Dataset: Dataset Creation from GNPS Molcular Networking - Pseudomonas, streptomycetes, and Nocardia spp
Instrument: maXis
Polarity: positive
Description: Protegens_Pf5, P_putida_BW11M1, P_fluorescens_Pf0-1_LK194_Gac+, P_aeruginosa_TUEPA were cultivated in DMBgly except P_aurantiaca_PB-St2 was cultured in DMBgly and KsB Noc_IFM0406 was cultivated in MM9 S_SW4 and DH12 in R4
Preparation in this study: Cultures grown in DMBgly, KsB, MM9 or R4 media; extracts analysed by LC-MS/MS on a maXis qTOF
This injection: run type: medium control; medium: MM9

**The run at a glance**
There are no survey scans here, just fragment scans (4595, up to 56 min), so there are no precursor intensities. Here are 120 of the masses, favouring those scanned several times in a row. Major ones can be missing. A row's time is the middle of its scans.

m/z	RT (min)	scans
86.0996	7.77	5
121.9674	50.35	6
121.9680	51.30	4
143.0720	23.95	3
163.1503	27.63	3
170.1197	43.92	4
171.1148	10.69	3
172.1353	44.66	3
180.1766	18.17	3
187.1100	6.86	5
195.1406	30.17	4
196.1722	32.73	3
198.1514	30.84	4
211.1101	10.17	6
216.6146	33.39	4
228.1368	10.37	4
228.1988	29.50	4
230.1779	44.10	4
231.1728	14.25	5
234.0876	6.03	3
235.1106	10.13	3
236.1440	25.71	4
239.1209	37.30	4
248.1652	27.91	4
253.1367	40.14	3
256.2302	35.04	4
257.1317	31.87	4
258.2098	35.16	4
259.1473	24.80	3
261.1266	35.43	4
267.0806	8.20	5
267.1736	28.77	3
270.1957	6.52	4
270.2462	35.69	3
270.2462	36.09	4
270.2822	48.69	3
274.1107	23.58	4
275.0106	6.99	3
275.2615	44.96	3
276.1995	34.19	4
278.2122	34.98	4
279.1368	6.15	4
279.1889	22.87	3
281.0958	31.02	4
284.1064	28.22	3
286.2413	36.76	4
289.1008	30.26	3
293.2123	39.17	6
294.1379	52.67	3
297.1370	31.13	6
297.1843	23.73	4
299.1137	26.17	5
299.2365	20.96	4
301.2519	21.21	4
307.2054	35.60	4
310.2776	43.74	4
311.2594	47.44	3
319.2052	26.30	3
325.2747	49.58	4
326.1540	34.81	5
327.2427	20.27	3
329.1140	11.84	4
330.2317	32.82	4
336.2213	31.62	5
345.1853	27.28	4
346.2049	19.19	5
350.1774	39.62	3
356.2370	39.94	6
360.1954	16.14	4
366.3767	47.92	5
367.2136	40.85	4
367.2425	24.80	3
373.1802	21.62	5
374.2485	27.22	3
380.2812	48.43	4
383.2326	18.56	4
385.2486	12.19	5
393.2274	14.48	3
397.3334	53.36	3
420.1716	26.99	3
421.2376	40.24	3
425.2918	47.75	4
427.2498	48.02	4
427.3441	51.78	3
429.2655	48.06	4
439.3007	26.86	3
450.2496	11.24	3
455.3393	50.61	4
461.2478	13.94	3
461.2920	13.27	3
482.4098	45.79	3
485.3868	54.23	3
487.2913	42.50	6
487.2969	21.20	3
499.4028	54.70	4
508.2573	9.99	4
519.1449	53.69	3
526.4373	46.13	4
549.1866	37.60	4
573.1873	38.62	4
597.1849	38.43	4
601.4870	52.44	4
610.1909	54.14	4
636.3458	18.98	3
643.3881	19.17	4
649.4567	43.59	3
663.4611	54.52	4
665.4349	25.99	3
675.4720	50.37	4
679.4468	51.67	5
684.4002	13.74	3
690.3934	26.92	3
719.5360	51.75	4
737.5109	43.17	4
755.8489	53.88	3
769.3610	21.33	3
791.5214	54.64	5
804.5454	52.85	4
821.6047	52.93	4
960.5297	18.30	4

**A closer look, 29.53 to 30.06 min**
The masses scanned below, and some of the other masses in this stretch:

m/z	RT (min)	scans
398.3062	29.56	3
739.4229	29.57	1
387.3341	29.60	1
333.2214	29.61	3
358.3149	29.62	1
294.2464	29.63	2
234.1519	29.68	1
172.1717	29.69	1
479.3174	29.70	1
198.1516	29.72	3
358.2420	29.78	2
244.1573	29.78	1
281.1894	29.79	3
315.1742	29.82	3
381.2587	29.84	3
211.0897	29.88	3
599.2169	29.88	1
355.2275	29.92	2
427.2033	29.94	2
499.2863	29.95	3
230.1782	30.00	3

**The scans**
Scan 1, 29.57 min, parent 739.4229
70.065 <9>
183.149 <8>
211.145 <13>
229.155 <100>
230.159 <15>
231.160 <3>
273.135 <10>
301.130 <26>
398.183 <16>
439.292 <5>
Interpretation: Likely formula C37H54N8O8 ([M+H]+, ion C37H55N8O8+). Confidence 0.80.
Peak formulas, by exact mass:
  70.065 C4H8N+
  183.149 C10H19N2O+
  211.145 C11H19N2O2+
  229.155 C11H21N2O3+
  273.135 C14H17N4O2+
  301.130 C15H17N4O3+
  398.183 C20H24N5O4+
  439.292 C22H39N4O5+

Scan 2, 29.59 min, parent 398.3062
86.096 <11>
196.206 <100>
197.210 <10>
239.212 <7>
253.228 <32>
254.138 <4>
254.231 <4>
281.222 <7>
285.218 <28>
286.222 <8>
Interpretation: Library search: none. Tentative formulas, best first: C21H40N3O4+, score 0.09. Fragments with one fitting formula: 86.096 C5H12N+.

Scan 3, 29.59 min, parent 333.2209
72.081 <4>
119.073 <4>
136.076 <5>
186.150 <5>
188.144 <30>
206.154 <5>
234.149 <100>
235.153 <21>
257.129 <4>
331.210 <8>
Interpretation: Likely formula C19H28N2O3 ([M+H]+, ion C19H29N2O3+). Confidence 0.75. Class: Carboxylic acids and derivatives.
Peak formulas, by exact mass:
  72.081 C4H10N+
  136.076 C8H10NO+
  186.150 C10H20NO2+
  188.144 C13H18N+
  206.154 C13H20NO+
  234.149 C14H20NO2+ loss of C5H9NO
Ranked candidates for C19H28N2O3 [M+H]+:
  CC(C)CC(NC(Cc1ccccc1)C(=O)O)C(=O)N1CCCC1 (in silico): 15%
  CC(C)CC(NC(Cc1ccccc1)C(=O)N1CCCC1)C(=O)O (in silico): 3%
  other: 82%

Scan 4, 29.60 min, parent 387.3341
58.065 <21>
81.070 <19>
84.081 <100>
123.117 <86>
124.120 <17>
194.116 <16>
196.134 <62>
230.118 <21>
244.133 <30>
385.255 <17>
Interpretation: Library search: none. No confident formula. Fragments with one fitting formula: 123.117 C9H15+, 84.081 C5H10N+, 81.070 C6H9+, 58.065 C3H8N+. Often a marker: 84.081 (lysine or pipecolate immonium); isomers are possible.

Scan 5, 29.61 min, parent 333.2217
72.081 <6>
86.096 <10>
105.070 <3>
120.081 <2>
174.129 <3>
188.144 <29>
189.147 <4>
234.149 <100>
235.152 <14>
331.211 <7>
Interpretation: Likely formula C19H28N2O3 ([M+H]+, ion C19H29N2O3+). Confidence 0.77.
Peak formulas, by exact mass:
  72.081 C4H10N+
  86.096 C5H12N+
  188.144 C13H18N+
  234.149 C14H20NO2+ loss of C5H9NO
Ranked candidates for C19H28N2O3 [M+H]+:
  CC(C)CC(NC(Cc1ccccc1)C(=O)O)C(=O)N1CCCC1 (in silico): 15%
  CC(C)CC(NC(Cc1ccccc1)C(=O)N1CCCC1)C(=O)O (in silico): 3%
  other: 82%

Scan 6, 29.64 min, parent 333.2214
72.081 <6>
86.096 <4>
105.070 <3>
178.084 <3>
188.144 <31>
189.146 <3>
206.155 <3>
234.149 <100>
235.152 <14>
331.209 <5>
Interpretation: Likely formula C19H28N2O3 ([M+H]+, ion C19H29N2O3+). Confidence 0.77. Class: Carboxylic acids and derivatives.
Peak formulas, by exact mass:
  72.081 C4H10N+
  86.096 C5H12N+
  188.144 C13H18N+
  234.149 C14H20NO2+ loss of C5H9NO
Ranked candidates for C19H28N2O3 [M+H]+:
  CC(C)CC(NC(Cc1ccccc1)C(=O)O)C(=O)N1CCCC1 (in silico): 15%
  CC(C)CC(NC(Cc1ccccc1)C(=O)N1CCCC1)C(=O)O (in silico): 3%
  other: 82%

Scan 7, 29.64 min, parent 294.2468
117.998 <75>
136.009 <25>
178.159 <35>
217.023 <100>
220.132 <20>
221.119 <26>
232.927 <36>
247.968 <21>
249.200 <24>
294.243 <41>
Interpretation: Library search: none. No confident formula.

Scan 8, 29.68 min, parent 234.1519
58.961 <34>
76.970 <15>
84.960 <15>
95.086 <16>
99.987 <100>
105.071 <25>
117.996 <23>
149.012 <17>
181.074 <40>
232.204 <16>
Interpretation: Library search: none. No confident formula.

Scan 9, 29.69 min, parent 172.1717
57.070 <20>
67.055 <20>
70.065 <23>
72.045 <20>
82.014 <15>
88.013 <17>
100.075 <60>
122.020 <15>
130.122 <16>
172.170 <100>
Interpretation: Ion formula probably C10H22NO+. Confidence 0.86.
Peak formulas, by exact mass:
  57.070 C4H9+
  67.055 C5H7+
  70.065 C4H8N+
  72.045 C3H6NO+
  100.075 C5H10NO+ loss of C5H12
  130.122 C7H16NO+ loss of C3H6
  172.170 precursor
Ranked candidates for C10H21NO [M+H]+:
  WS-23, CNC(=O)C(C)(C(C)C)C(C)C: 25%
  other: 75%

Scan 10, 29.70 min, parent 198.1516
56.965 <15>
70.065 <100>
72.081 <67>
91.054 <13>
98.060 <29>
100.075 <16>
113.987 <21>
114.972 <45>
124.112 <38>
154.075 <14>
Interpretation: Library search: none. No confident formula.

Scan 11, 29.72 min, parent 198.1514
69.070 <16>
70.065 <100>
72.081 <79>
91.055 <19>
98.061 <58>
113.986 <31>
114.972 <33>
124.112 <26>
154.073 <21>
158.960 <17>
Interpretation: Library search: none. Tentative formulas, best first: C11H20NO2+, score 0.35.

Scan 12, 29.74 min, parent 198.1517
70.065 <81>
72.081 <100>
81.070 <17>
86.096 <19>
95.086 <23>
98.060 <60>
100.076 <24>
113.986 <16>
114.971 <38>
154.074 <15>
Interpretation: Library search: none. No confident formula.

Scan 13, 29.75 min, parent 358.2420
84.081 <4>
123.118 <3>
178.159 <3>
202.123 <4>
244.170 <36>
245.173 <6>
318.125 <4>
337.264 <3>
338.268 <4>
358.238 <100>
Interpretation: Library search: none. Tentative formulas, best first: C22H32NO3+, score 0.36. Fragments with one fitting formula: 84.081 C5H10N+.

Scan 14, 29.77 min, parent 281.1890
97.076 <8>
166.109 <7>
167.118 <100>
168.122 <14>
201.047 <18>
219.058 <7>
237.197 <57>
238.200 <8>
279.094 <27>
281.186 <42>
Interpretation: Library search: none. Tentative formulas, best first: C15H25N2O3+, score 0.33. Neutral losses: CO2 to 237.197.

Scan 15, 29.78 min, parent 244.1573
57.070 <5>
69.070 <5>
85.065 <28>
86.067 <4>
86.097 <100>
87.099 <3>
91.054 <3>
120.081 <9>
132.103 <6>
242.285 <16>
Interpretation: Ion formula C12H22NO4+; adduct and structure open. Confidence 1.00.
Peak formulas, by exact mass:
  57.070 C4H9+
  69.070 C5H9+
  85.065 C5H9O+
  86.097 C5H12N+
  120.081 C8H10N+
  132.103 C6H14NO2+

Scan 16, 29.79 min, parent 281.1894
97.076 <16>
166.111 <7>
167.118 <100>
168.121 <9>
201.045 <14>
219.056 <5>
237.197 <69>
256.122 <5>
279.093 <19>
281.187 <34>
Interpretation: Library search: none. Tentative formulas, best first: C15H25N2O3+, score 0.90. If right, neutral C15H24N2O3, [M+H]+. Under C15H25N2O3+: peaks explained: 237.197 C14H25N2O+, 167.118 C9H15N2O+, 97.076 C5H9N2+. Neutral losses: CO2 to 237.197.

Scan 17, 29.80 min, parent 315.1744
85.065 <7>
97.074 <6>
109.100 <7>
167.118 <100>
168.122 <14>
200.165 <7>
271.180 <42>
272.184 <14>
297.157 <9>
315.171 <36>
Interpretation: Likely formula C18H22N2O3 ([M+H]+, ion C18H23N2O3+). This scan alone may not settle the call. Confidence 0.73.
Peak formulas, by exact mass:
  85.065 C5H9O+
  109.100 C8H13+
  167.118 C9H15N2O+
  271.180 C17H23N2O+ loss of CO2
  315.171 precursor

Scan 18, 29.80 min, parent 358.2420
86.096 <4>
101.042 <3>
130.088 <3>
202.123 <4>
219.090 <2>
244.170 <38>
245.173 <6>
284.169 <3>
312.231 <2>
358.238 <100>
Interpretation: Ion formula probably C22H32NO3+. This spectrum alone may not be enough to confirm it. Confidence 0.58.
Peak formulas, by exact mass:
  86.096 C5H12N+
  202.123 C13H16NO+
  244.170 C16H22NO+
  358.238 precursor

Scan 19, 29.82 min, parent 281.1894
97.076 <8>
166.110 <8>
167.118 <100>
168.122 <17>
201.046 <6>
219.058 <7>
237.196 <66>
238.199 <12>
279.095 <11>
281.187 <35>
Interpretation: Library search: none. Tentative formulas, best first: C15H25N2O3+, score 0.77. If right, neutral C15H24N2O3, [M+H]+. Under C15H25N2O3+: assigned product ions: 237.196 C14H25N2O+, 167.118 C9H15N2O+, 97.076 C5H9N2+. Neutral losses: CO2 to 237.196.

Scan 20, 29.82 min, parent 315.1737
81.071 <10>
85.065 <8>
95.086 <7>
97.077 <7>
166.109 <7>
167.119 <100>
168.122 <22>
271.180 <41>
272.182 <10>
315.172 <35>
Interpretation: Likely formula C18H22N2O3 ([M+H]+, ion C18H23N2O3+). Confidence 0.79.
Peak formulas, by exact mass:
  81.071 C6H9+
  85.065 C5H9O+
  95.086 C7H11+
  97.077 C5H9N2+
  167.119 C9H15N2O+
  271.180 C17H23N2O+ loss of CO2
  315.172 precursor

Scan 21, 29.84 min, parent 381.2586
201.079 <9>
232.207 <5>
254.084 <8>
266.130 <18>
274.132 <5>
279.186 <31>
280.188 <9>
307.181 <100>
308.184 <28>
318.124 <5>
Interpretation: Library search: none. Tentative formulas, best first: C24H33N2O2+, score 0.22.

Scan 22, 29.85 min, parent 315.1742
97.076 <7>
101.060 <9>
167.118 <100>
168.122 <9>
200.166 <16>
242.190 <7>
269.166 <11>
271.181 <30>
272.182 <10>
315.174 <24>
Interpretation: Likely formula C18H22N2O3 ([M+H]+, ion C18H23N2O3+). This scan alone may not settle the call. Confidence 0.73.
Peak formulas, by exact mass:
  97.076 C5H9N2+
  101.060 C5H9O2+
  167.118 C9H15N2O+
  269.166 C17H21N2O+ loss of CH2O2
  271.181 C17H23N2O+ loss of CO2
  315.174 precursor

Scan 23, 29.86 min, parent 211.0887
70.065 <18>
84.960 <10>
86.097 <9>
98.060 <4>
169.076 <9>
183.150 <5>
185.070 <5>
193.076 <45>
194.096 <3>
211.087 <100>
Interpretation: Ion formula probably C13H11N2O+. This spectrum alone may not be enough to confirm it. Confidence 0.76.
Peak formulas, by exact mass:
  169.076 C11H9N2+ loss of C2H2O
  193.076 C13H9N2+ loss of H2O
  211.087 precursor

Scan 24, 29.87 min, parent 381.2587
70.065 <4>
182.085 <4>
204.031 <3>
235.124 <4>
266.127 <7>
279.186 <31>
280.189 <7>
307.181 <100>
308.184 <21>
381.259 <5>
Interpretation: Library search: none. Tentative formulas, best first: C24H33N2O2+, score 0.14.

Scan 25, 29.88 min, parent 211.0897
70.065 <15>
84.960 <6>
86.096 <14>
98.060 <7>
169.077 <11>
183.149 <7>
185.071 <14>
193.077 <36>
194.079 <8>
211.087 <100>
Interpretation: Likely formula C13H10N2O ([M+H]+, ion C13H11N2O+).

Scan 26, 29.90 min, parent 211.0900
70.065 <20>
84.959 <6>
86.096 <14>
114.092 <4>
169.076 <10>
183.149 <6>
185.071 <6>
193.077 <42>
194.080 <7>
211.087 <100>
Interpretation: Likely formula C13H10N2O ([M+H]+, ion C13H11N2O+). Confidence 0.83.
Peak formulas, by exact mass:
  169.076 C11H9N2+ loss of C2H2O
  185.071 C11H9N2O+ loss of C2H2
  193.077 C13H9N2+ loss of H2O
  211.087 precursor
Ranked candidates for C13H10N2O [M+H]+:
  1-acetyl beta carboline, CC(=O)c1nccc2c1[nH]c1ccccc12: 10%
  other: 90%

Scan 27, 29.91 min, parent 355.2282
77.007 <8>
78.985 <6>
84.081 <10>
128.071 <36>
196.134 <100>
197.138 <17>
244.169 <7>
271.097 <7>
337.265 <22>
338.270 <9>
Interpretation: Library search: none. No confident formula. Fragments with one fitting formula: 128.071 C6H10NO2+, 84.081 C5H10N+.

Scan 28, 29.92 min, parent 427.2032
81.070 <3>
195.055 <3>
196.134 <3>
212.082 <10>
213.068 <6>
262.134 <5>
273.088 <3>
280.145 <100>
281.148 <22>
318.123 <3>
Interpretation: Likely formula C22H26N4O5 ([M+H]+, ion C22H27N4O5+). Confidence 0.86. Class: Carboxylic acids and derivatives.
Peak formulas, by exact mass:
  212.082 C12H10N3O+
  262.134 C17H16N3+
  280.145 C17H18N3O+

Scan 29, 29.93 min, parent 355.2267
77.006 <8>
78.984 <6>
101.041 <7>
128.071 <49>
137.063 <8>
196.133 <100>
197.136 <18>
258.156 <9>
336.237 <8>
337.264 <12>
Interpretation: Ion formula probably C18H31N2O5+. Confidence 0.51.
Peak formulas, by exact mass:
  128.071 C6H10NO2+
  196.133 C11H18NO2+

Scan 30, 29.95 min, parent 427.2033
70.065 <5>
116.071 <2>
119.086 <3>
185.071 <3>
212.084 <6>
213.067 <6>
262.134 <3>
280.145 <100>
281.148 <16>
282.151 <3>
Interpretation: Likely formula C22H26N4O5 ([M+H]+, ion C22H27N4O5+). Confidence 0.90.
Peak formulas, by exact mass:
  70.065 C4H8N+
  213.067 C12H9N2O2+
  280.145 C17H18N3O+

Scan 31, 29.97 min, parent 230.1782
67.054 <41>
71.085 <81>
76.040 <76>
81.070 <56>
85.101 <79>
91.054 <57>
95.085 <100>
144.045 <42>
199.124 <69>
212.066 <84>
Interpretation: Tentatively Gly-C10:0, CCCCCCCCCC(=O)NCC(=O)O or a related isomer (C12H23NO3, [M+H]+). Confidence 0.65.
Peak formulas, by exact mass:
  67.054 C5H7+
  71.085 C5H11+
  76.040 C2H6NO2+
  81.070 C6H9+
  85.101 C6H13+
  91.054 C7H7+
  95.085 C7H11+
Ranked candidates for C12H23NO3 [M+H]+:
  Gly-C10:0, CCCCCCCCCC(=O)NCC(=O)O: 44%
  other: 56%

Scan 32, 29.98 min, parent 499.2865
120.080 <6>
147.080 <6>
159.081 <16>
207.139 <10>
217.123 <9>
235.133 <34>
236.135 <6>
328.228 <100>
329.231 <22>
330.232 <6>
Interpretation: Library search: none. No confident formula. Fragments with one fitting formula: 120.080 C8H10N+.

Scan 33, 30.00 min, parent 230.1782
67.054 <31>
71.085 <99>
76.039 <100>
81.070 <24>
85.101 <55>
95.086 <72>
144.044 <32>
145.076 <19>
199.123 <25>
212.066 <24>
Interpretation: Tentatively Gly-C10:0, CCCCCCCCCC(=O)NCC(=O)O or a related isomer (C12H23NO3, [M+H]+). This scan alone may not settle the call. Confidence 0.60.
Peak formulas, by exact mass:
  67.054 C5H7+
  71.085 C5H11+
  76.039 C2H6NO2+
  81.070 C6H9+
  85.101 C6H13+
  95.086 C7H11+
Ranked candidates for C12H23NO3 [M+H]+:
  Gly-C10:0, CCCCCCCCCC(=O)NCC(=O)O: 32%
  other: 68%

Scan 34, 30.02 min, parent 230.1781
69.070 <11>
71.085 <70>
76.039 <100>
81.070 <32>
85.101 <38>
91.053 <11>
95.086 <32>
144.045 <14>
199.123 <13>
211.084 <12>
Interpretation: Tentatively Gly-C10:0, CCCCCCCCCC(=O)NCC(=O)O or a related isomer (C12H23NO3, [M+H]+). This scan alone may not settle the call. Confidence 0.59.
Peak formulas, by exact mass:
  69.070 C5H9+
  71.085 C5H11+
  76.039 C2H6NO2+
  81.070 C6H9+
  85.101 C6H13+
  91.053 C7H7+
  95.086 C7H11+
Ranked candidates for C12H23NO3 [M+H]+:
  Gly-C10:0, CCCCCCCCCC(=O)NCC(=O)O: 32%
  other: 68%

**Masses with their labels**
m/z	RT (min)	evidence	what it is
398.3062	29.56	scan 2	no label
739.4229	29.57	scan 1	probably C37H54N8O8 [M+H]+
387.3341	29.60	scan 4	no label
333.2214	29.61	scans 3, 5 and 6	probably C19H28N2O3 [M+H]+
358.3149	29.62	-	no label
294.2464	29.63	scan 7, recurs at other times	no label (perhaps background, or a peak's tail)
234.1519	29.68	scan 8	no label
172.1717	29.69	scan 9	tentatively C10H22NO+
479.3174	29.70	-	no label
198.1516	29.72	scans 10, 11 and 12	no label
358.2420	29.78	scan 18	tentatively C22H32NO3+
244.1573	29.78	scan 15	C12H22NO4+
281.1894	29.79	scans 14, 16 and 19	no label
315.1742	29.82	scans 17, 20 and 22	probably C18H22N2O3 [M+H]+
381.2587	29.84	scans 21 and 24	no label
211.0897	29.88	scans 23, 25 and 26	probably C13H10N2O [M+H]+
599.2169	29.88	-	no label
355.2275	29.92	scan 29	tentatively C18H31N2O5+
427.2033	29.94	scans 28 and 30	probably C22H26N4O5 [M+H]+
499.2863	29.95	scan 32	no label
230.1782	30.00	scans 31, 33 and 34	tentatively Gly-C10:0 or an isomer, C12H23NO3 [M+H]+